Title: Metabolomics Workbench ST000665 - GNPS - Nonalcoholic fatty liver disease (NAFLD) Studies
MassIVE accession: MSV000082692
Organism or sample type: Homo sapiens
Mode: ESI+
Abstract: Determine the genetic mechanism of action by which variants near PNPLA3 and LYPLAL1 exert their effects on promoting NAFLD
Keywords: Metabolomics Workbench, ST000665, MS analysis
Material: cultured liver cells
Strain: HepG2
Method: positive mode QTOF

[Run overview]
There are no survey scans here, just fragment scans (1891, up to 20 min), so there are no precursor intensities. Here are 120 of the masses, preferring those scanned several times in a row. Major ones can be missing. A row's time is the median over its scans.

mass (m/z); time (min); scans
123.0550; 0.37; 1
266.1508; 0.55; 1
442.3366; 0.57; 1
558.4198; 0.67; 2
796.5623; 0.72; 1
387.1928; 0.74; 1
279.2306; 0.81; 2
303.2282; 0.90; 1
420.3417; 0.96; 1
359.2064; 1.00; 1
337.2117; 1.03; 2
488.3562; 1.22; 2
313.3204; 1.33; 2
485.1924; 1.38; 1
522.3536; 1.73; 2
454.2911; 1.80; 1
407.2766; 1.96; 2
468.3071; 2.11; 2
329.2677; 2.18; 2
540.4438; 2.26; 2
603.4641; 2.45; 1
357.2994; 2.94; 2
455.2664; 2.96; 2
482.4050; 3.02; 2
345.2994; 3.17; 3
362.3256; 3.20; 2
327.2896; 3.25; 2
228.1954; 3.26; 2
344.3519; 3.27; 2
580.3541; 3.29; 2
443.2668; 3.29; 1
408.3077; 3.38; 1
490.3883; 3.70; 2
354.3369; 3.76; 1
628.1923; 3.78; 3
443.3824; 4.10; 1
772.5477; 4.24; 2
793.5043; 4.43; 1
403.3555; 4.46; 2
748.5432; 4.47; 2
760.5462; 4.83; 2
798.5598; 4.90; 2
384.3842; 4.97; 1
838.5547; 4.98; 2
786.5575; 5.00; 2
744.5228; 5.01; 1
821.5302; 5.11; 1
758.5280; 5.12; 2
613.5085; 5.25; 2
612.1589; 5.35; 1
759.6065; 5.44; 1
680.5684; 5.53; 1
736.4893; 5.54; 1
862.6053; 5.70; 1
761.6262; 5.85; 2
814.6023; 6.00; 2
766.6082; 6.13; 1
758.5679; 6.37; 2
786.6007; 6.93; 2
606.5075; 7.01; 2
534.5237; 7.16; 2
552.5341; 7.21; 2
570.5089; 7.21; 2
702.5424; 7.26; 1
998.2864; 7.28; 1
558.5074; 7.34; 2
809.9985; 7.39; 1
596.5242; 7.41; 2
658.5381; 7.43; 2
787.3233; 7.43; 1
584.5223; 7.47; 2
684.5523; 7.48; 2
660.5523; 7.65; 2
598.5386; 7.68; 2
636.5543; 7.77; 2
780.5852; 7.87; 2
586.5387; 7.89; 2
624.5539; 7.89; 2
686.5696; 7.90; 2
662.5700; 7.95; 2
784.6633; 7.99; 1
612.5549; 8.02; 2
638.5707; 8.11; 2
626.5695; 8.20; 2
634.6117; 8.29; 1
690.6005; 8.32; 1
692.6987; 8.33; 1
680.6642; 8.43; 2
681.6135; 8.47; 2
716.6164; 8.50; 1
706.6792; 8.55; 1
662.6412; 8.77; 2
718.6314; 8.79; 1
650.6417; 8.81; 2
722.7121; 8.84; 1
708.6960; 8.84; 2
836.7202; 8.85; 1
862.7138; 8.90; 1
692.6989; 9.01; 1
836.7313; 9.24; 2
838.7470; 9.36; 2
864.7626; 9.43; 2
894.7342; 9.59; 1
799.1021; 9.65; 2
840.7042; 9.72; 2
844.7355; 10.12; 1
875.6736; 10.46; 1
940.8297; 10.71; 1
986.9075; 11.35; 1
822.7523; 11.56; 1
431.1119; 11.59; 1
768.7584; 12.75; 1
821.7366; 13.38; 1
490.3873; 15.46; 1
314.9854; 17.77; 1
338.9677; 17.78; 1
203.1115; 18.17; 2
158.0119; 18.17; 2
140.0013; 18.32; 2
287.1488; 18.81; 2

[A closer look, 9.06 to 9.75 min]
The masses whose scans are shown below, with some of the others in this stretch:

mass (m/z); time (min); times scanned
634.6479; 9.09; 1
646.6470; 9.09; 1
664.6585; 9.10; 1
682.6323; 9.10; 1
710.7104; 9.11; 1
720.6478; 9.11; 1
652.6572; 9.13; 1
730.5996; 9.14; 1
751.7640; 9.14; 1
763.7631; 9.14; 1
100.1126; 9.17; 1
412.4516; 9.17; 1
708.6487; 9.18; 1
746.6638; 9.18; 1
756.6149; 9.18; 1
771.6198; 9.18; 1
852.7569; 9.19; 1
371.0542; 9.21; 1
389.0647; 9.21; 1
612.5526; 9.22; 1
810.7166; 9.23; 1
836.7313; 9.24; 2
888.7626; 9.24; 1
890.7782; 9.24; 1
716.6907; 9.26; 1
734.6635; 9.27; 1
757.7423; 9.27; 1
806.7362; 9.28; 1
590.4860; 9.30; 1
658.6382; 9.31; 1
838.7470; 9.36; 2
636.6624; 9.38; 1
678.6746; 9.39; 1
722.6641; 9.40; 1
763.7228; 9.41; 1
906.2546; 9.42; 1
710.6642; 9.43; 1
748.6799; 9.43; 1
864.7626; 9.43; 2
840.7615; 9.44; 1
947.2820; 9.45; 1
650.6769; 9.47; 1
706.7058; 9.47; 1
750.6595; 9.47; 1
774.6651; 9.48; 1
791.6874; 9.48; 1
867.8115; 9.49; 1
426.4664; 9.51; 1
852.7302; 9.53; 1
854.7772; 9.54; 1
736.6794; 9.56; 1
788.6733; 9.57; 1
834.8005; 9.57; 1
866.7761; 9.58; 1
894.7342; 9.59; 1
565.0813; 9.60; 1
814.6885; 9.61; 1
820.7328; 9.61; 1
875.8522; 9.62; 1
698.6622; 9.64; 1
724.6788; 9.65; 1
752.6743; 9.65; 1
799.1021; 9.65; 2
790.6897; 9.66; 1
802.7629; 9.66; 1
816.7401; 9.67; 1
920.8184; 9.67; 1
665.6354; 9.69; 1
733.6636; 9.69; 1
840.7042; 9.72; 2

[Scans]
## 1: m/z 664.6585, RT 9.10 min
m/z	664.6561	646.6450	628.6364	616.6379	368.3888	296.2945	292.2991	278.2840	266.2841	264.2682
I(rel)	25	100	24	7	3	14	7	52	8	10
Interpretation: Ion formula C43H86NO3+; adduct and structure open. Class: Sphingolipids.
Annotated peaks: 664.6561 = C43H86NO3+ precursor; 628.6364 = C43H82NO+ loss of 2 H2O; 616.6379 = C42H82NO+ loss of CH4O2; 296.2945 = C19H38NO+; 292.2991 = C20H38N+; 278.2840 = C19H36N+; 266.2841 = C18H36N+; 264.2682 = C18H34N+

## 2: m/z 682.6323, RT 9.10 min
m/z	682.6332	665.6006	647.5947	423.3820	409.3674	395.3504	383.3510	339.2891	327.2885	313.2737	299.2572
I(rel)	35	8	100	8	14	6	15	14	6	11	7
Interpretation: Best ion formula, uncertain: C42H84NO5+.
Annotated peaks: 682.6332 = C42H84NO5+ precursor; 647.5947 = C42H79O4+ loss of H2O + NH3; 423.3820 = C27H51O3+; 409.3674 = C26H49O3+; 395.3504 = C25H47O3+; 383.3510 = C24H47O3+; 339.2891 = C21H39O3+; 327.2885 = C20H39O3+; 313.2737 = C19H37O3+; 299.2572 = C18H35O3+

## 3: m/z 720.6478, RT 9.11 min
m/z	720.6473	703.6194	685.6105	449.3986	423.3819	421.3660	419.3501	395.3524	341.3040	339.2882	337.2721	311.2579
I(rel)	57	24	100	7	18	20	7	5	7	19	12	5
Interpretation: Best ion formula, uncertain: C45H86NO5+.
Annotated peaks: 720.6473 = C45H86NO5+ precursor; 685.6105 = C45H81O4+ loss of H2O + NH3; 449.3986 = C29H53O3+; 423.3819 = C27H51O3+; 421.3660 = C27H49O3+; 419.3501 = C27H47O3+; 395.3524 = C25H47O3+; 341.3040 = C21H41O3+; 339.2882 = C21H39O3+; 337.2721 = C21H37O3+; 311.2579 = C19H35O3+

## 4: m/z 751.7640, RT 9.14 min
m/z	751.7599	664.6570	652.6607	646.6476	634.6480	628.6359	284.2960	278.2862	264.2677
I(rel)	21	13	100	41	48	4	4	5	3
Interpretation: Tentative formulas, best first: C48H99N2O3+, score 0.34. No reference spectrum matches.

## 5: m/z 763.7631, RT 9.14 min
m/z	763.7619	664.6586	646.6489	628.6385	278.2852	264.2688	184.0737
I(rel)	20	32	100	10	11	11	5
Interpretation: Ion C49H99N2O3+, likely [M+NH4]+ of C49H95NO3; structure open.
Annotated peaks: 763.7619 = C49H99N2O3+ precursor; 664.6586 = C43H86NO3+ loss of C6H13N; 646.6489 = C43H84NO2+ loss of C6H15NO; 278.2852 = C19H36N+; 264.2688 = C18H34N+

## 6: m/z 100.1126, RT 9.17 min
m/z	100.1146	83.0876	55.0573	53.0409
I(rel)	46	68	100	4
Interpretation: Ion formula C6H14N+; adduct and structure open.

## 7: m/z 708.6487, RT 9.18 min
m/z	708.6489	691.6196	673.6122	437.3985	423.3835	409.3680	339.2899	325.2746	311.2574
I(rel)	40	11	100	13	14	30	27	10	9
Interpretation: Lipid: DG 41:2 (C44H82O5, [M+NH4]+).
Annotated peaks: 708.6489 = C44H86NO5+ precursor; 673.6122 = C44H81O4+ loss of H2O + NH3; 437.3985 = C28H53O3+; 423.3835 = C27H51O3+; 409.3680 = C26H49O3+; 339.2899 = C21H39O3+; 325.2746 = C20H37O3+; 311.2574 = C19H35O3+

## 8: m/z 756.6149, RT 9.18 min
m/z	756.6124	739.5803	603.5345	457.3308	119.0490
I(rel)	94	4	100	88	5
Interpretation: Ion C47H82NO6+, likely [M+NH4]+ of C47H78O6; structure open.
Annotated peaks: 756.6124 = C47H82NO6+ precursor; 603.5345 = C39H71O4+ loss of C8H11NO2; 457.3308 = C29H45O4+; 119.0490 = C8H7O+
Ranked candidates for C47H78O6 [M+NH4]+: CCCCCCCCC=CCCCCCCCC(=O)OCC(COC(=O)c1ccccc1C)OC(=O)CCCCCCCC=CCCCCCCCC (in silico) (0.07); CCCCCCCCC=CCCCCCCCC(=O)OCC(COC(=O)CCCCCCCC=CCCCCCCCC)OC(=O)Cc1ccccc1 (in silico) (0.03); CCCCCCCCC=CCCCCCCCC(=O)OCC(COC(=O)Cc1ccccc1)OC(=O)CCCCCCCC=CCCCCCCCC (in silico) (0.03); CCCCCCCCC=CCCCCCCCC(=O)OCC(COC(=O)c1ccc(C)cc1)OC(=O)CCCCCCCC=CCCCCCCCC (in silico) (0.03); something else (0.84)

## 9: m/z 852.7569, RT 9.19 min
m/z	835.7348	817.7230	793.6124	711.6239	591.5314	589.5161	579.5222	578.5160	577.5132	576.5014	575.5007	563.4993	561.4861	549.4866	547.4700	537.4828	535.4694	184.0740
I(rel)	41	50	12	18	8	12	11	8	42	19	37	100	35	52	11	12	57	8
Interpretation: Best ion formula, uncertain: C52H102NO7+. A better scan would help confirm this.

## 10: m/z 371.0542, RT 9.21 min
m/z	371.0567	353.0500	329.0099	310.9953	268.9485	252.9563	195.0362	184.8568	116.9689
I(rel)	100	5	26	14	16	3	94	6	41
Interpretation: Likely metal adduct ion.

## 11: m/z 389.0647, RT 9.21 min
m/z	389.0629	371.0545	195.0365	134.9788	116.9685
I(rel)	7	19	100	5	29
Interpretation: The ion at 195.0365 would be the monomer if this is a proton-bound dimer. Precursor loses H2O to 371.0545. No confident formula. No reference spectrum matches.

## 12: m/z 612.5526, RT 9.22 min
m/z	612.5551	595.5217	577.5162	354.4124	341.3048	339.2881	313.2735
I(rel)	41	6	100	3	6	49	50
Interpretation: Fragments are those of a diacylglycerol. Mass fits DG 16:0_18:1, C37H70O5, as [M+NH4]+.
Annotated peaks: 612.5551 = C37H74NO5+ precursor; 577.5162 = C37H69O4+ loss of H2O + NH3; 341.3048 = C21H41O3+; 339.2881 = C21H39O3+; 313.2735 = C19H37O3+

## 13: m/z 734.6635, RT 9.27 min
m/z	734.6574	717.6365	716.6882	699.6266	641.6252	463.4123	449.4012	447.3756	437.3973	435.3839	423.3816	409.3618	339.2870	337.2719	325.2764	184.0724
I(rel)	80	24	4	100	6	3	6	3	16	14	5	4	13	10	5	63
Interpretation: Precursor loses NH3 to 717.6365, H2O + NH3 to 699.6266. No confident formula. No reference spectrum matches.

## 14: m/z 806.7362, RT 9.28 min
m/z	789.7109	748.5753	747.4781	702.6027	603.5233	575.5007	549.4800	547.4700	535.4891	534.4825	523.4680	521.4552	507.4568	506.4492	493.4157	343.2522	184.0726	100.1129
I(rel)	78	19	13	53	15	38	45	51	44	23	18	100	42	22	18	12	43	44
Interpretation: Precursor loses NH3 to 789.7109. Small ions: 100.1129 C6H14N+. No confident formula. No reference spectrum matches.

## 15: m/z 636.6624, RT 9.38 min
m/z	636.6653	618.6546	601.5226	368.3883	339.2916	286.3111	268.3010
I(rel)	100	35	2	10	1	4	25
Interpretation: Tentatively N-[(2S,3R)-3-hydroxyoctadecan-2-yl]tetracosanamide, CCCCCCCCCCCCCCCCCCCCCCCC(=O)NC(C)C(O)CCCCCCCCCCCCCCC or a related isomer (C42H85NO2, [M+H]+).
Annotated peaks: 636.6653 = C42H86NO2+ precursor; 618.6546 = C42H84NO+ loss of H2O; 368.3883 = C24H50NO+; 286.3111 = C18H40NO+; 268.3010 = C18H38N+

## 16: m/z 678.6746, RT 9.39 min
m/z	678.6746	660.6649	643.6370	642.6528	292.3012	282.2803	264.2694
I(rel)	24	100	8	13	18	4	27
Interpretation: A weak lead: Cer 44:1;O2, C44H87NO3, [M+H]+.
Annotated peaks: 678.6746 = C44H88NO3+ precursor; 660.6649 = C44H86NO2+ loss of H2O; 643.6370 = C44H83O2+ loss of H2O + NH3; 642.6528 = C44H84NO+ loss of 2 H2O; 292.3012 = C20H38N+; 282.2803 = C18H36NO+; 264.2694 = C18H34N+

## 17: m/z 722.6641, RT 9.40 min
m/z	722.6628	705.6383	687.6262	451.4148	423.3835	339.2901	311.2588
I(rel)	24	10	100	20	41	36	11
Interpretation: [M+NH4]+ of DG 42:2, C45H84O5 (rule-based lipid annotation).
Annotated peaks: 722.6628 = C45H88NO5+ precursor; 705.6383 = C45H85O5+ loss of NH3; 687.6262 = C45H83O4+ loss of H2O + NH3; 451.4148 = C29H55O3+; 423.3835 = C27H51O3+; 339.2901 = C21H39O3+; 311.2588 = C19H35O3+

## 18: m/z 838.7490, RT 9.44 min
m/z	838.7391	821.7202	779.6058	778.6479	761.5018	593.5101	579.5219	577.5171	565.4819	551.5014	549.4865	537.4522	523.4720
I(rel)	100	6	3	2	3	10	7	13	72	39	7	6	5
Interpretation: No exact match. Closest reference: TG 49:1 ([M+NH4]+ 836.7702), shifted by +1.9793 (+O -CH2). 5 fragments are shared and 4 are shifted. Formula C51H96O7, [M+NH4]+. The formula is firmer than the structure.
Annotated peaks: 577.5171 = C37H69O4+; 565.4819 = C35H65O5+; 549.4865 = C35H65O4+; 537.4522 = C33H61O5+; 523.4720 = C33H63O4+

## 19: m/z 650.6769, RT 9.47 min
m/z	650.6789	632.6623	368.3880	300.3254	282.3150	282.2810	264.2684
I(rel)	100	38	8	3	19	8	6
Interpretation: Ion C43H88NO2+, likely [M+H]+ of C43H87NO2; structure open. Class: Sphingolipids.
Annotated peaks: 650.6789 = C43H88NO2+ precursor; 368.3880 = C24H50NO+; 300.3254 = C19H42NO+; 282.3150 = C19H40N+; 282.2810 = C18H36NO+; 264.2684 = C18H34N+
Ranked candidates for C43H87NO2 [M+H]+: CCCCCCCCCCCCCCCCCCCCCCCC(=O)NC(CC)C(O)CCCCCCCCCCCCCCC (in silico) (0.08); CCCCCCCCCCCCCCCCCCCCCCCC(=O)NC(C)C(O)CCCCCCCCCCCCCCCC (in silico) (0.07); something else (0.85)

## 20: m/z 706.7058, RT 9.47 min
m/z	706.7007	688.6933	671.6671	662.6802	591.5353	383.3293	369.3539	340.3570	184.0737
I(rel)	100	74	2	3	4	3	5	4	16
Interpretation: Tentative formulas, best first: C46H92NO3+, score 0.96. Top candidate: [M+H]+ of C46H91NO3. Assuming C46H92NO3+: peaks explained: 688.6933 C46H90NO2+, 662.6802 C44H88NO2+, 369.3539 C27H45+, 340.3570 C22H46NO+. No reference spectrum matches.

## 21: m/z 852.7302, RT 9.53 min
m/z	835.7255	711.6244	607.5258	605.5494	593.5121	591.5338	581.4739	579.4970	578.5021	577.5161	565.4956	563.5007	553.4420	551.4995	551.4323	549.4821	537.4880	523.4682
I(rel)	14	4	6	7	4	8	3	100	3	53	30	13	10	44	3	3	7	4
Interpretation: Best ion formula, uncertain: C51H98NO8+.
Annotated peaks: 835.7255 = C51H97NO7+•; 605.5494 = C39H73O4+; 593.5121 = C37H69O5+; 591.5338 = C38H71O4+; 579.4970 = C36H67O5+; 577.5161 = C37H69O4+; 563.5007 = C36H67O4+; 537.4880 = C34H65O4+

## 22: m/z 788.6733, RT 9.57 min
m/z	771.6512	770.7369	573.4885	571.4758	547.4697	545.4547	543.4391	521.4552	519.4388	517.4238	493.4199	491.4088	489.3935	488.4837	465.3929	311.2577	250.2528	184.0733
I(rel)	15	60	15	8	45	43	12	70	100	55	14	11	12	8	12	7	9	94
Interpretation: Lipid: TG 46:4 (C49H86O6, [M+NH4]+). Only the total of carbons and double bonds is known.
Annotated peaks: 771.6512 = C49H87O6+ loss of NH3; 573.4885 = C37H65O4+; 571.4758 = C37H63O4+; 547.4697 = C35H63O4+; 545.4547 = C35H61O4+; 543.4391 = C35H59O4+; 521.4552 = C33H61O4+; 519.4388 = C33H59O4+; 517.4238 = C33H57O4+; 491.4088 = C31H55O4+; 489.3935 = C31H53O4+; 488.4837 = C33H62NO+; 465.3929 = C29H53O4+; 311.2577 = C19H35O3+; 250.2528 = C17H32N+

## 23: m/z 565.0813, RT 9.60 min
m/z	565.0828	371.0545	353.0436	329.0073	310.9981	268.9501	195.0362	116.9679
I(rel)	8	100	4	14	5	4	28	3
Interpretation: Tentative formulas, best first: C27H22N2O8PS+, score 0.13. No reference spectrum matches.

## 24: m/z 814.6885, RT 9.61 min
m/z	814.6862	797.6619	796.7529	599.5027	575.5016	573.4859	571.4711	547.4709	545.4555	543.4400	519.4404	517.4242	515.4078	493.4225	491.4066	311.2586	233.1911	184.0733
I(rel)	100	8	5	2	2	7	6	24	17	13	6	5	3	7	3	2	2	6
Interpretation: triacylglycerol; TG 48:5; C51H88O6; [M+NH4]+.
Annotated peaks: 814.6862 = C51H92NO6+ precursor; 797.6619 = C51H89O6+ loss of NH3; 599.5027 = C39H67O4+; 575.5016 = C37H67O4+; 573.4859 = C37H65O4+; 571.4711 = C37H63O4+; 547.4709 = C35H63O4+; 545.4555 = C35H61O4+; 543.4400 = C35H59O4+; 519.4404 = C33H59O4+; 517.4242 = C33H57O4+; 515.4078 = C33H55O4+; 493.4225 = C31H57O4+; 311.2586 = C19H35O3+; 233.1911 = C16H25O+

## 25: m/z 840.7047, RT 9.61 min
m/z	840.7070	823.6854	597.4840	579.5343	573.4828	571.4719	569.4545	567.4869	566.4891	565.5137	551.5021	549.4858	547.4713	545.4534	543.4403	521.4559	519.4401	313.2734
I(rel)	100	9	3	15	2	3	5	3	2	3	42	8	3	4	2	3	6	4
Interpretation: Ion C53H94NO6+, likely [M+NH4]+ of C53H90O6; structure open. Class: Glycerolipids.
Annotated peaks: 840.7070 = C53H94NO6+ precursor; 823.6854 = C53H91O6+ loss of NH3; 579.5343 = C37H71O4+; 571.4719 = C37H63O4+; 569.4545 = C37H61O4+; 551.5021 = C35H67O4+; 549.4858 = C35H65O4+; 547.4713 = C35H63O4+; 543.4403 = C35H59O4+; 521.4559 = C33H61O4+; 519.4401 = C33H59O4+; 313.2734 = C19H37O3+

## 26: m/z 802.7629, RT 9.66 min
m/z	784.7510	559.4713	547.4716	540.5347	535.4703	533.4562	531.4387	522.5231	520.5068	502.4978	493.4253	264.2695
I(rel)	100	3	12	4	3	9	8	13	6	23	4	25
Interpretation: Ion C52H100NO4+, likely [M+H]+ of C52H99NO4; structure open.
Annotated peaks: 784.7510 = C52H98NO3+ loss of H2O; 547.4716 = C35H63O4+; 540.5347 = C34H70NO3+; 533.4562 = C34H61O4+; 522.5231 = C34H68NO2+; 520.5068 = C34H66NO2+; 502.4978 = C34H64NO+; 493.4253 = C31H57O4+; 264.2695 = C18H34N+
Ranked candidates for C52H99NO4 [M+H]+: CCCCCCCCC=CCCCCCCCC(=O)OCC(NC(=O)CCCCCCCCCCCCCCC)C(O)C=CCCCCCCCCCCCCC (0.37); CCCCCCCCC=CCCCCCCCC(=O)NC(COC(=O)CCCCCCCCCCCCCCC)C(O)C=CCCCCCCCCCCCCC (0.06); something else (0.57)

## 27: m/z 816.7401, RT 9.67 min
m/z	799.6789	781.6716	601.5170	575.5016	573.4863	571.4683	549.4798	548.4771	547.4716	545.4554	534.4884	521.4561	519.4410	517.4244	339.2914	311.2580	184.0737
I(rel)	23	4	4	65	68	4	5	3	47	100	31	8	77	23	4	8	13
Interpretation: Best ion formula, uncertain: C52H98NO5+.
Annotated peaks: 601.5170 = C39H69O4+; 575.5016 = C37H67O4+; 573.4863 = C37H65O4+; 547.4716 = C35H63O4+; 545.4554 = C35H61O4+; 534.4884 = C34H64NO3+; 521.4561 = C33H61O4+; 519.4410 = C33H59O4+; 517.4244 = C33H57O4+; 311.2580 = C19H35O3+

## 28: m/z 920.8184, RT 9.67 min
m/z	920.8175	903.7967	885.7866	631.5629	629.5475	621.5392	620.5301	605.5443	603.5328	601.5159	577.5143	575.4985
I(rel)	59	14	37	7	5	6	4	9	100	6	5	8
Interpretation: Precursor loses NH3 to 903.7967, H2O + NH3 to 885.7866. No confident formula. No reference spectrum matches.

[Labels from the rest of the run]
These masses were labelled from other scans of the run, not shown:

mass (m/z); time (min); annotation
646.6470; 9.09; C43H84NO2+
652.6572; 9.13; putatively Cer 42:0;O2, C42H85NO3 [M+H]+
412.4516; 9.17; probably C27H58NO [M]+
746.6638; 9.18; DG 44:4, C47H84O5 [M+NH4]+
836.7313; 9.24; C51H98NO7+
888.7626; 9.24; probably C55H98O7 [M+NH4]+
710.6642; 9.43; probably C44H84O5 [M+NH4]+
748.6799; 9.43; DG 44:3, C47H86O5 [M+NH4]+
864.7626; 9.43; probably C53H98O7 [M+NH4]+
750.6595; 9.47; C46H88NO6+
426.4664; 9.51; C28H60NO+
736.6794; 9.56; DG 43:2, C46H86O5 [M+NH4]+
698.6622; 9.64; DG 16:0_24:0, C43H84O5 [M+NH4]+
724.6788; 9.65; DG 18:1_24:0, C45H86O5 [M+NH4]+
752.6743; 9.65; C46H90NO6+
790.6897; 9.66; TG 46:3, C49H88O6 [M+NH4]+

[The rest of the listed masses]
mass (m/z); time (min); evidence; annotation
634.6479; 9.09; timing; probably [M+H-H2O]+ of the molecule that gives 652.6572 (putatively Cer 42:0;O2)
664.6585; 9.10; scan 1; C43H86NO3+
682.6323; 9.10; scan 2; tentatively C42H84NO5+
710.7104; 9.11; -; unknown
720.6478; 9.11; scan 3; tentatively C45H86NO5+
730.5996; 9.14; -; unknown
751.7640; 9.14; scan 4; unknown
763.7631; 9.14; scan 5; probably C49H95NO3 [M+NH4]+
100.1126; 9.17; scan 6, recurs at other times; probably C6H14N+ (perhaps background, or a peak's tail)
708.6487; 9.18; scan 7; DG 41:2, C44H82O5 [M+NH4]+
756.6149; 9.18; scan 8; probably C47H78O6 [M+NH4]+
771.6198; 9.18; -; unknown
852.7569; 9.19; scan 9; tentatively C52H102NO7+
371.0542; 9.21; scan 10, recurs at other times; probably a metal adduct ion (perhaps background, or a peak's tail)
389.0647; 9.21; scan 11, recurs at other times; unknown (perhaps background, or a peak's tail)
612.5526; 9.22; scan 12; DG 16:0_18:1, C37H70O5 [M+NH4]+
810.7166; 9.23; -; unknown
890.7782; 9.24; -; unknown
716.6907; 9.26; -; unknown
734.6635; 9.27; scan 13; unknown
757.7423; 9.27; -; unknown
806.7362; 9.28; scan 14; unknown
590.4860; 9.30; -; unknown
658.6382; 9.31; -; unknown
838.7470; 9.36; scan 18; probably C51H96O7 [M+NH4]+
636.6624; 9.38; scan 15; tentatively N-[(2S,3R)-3-hydroxyoctadecan-2-yl]tetracosanamide or an isomer, C42H85NO2 [M+H]+
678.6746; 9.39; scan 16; tentatively Cer 44:1;O2, C44H87NO3 [M+H]+
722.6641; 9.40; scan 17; DG 42:2, C45H84O5 [M+NH4]+
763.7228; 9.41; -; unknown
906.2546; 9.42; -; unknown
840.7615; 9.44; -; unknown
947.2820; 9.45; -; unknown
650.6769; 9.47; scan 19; probably C43H87NO2 [M+H]+
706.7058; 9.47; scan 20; unknown
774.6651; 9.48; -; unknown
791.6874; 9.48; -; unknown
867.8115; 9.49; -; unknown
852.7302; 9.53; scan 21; tentatively C51H98NO8+
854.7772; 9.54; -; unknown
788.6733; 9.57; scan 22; TG 46:4, C49H86O6 [M+NH4]+
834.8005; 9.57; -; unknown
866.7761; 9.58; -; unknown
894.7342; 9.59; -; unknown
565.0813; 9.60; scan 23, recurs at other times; unknown (perhaps background, or a peak's tail)
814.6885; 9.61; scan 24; TG 48:5, C51H88O6 [M+NH4]+
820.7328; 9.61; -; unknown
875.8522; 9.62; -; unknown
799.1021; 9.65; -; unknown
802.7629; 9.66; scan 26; probably C52H99NO4 [M+H]+
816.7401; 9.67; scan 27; tentatively C52H98NO5+
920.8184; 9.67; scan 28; unknown
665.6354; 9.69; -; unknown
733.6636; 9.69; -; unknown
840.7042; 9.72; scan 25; probably C53H90O6 [M+NH4]+

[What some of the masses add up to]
- At 9.13 min, 2 masses probably come from one molecule, putatively Cer 42:0;O2 (C42H85NO3): 652.6572 [M+H]+ and 634.6479 [M+H-H2O]+.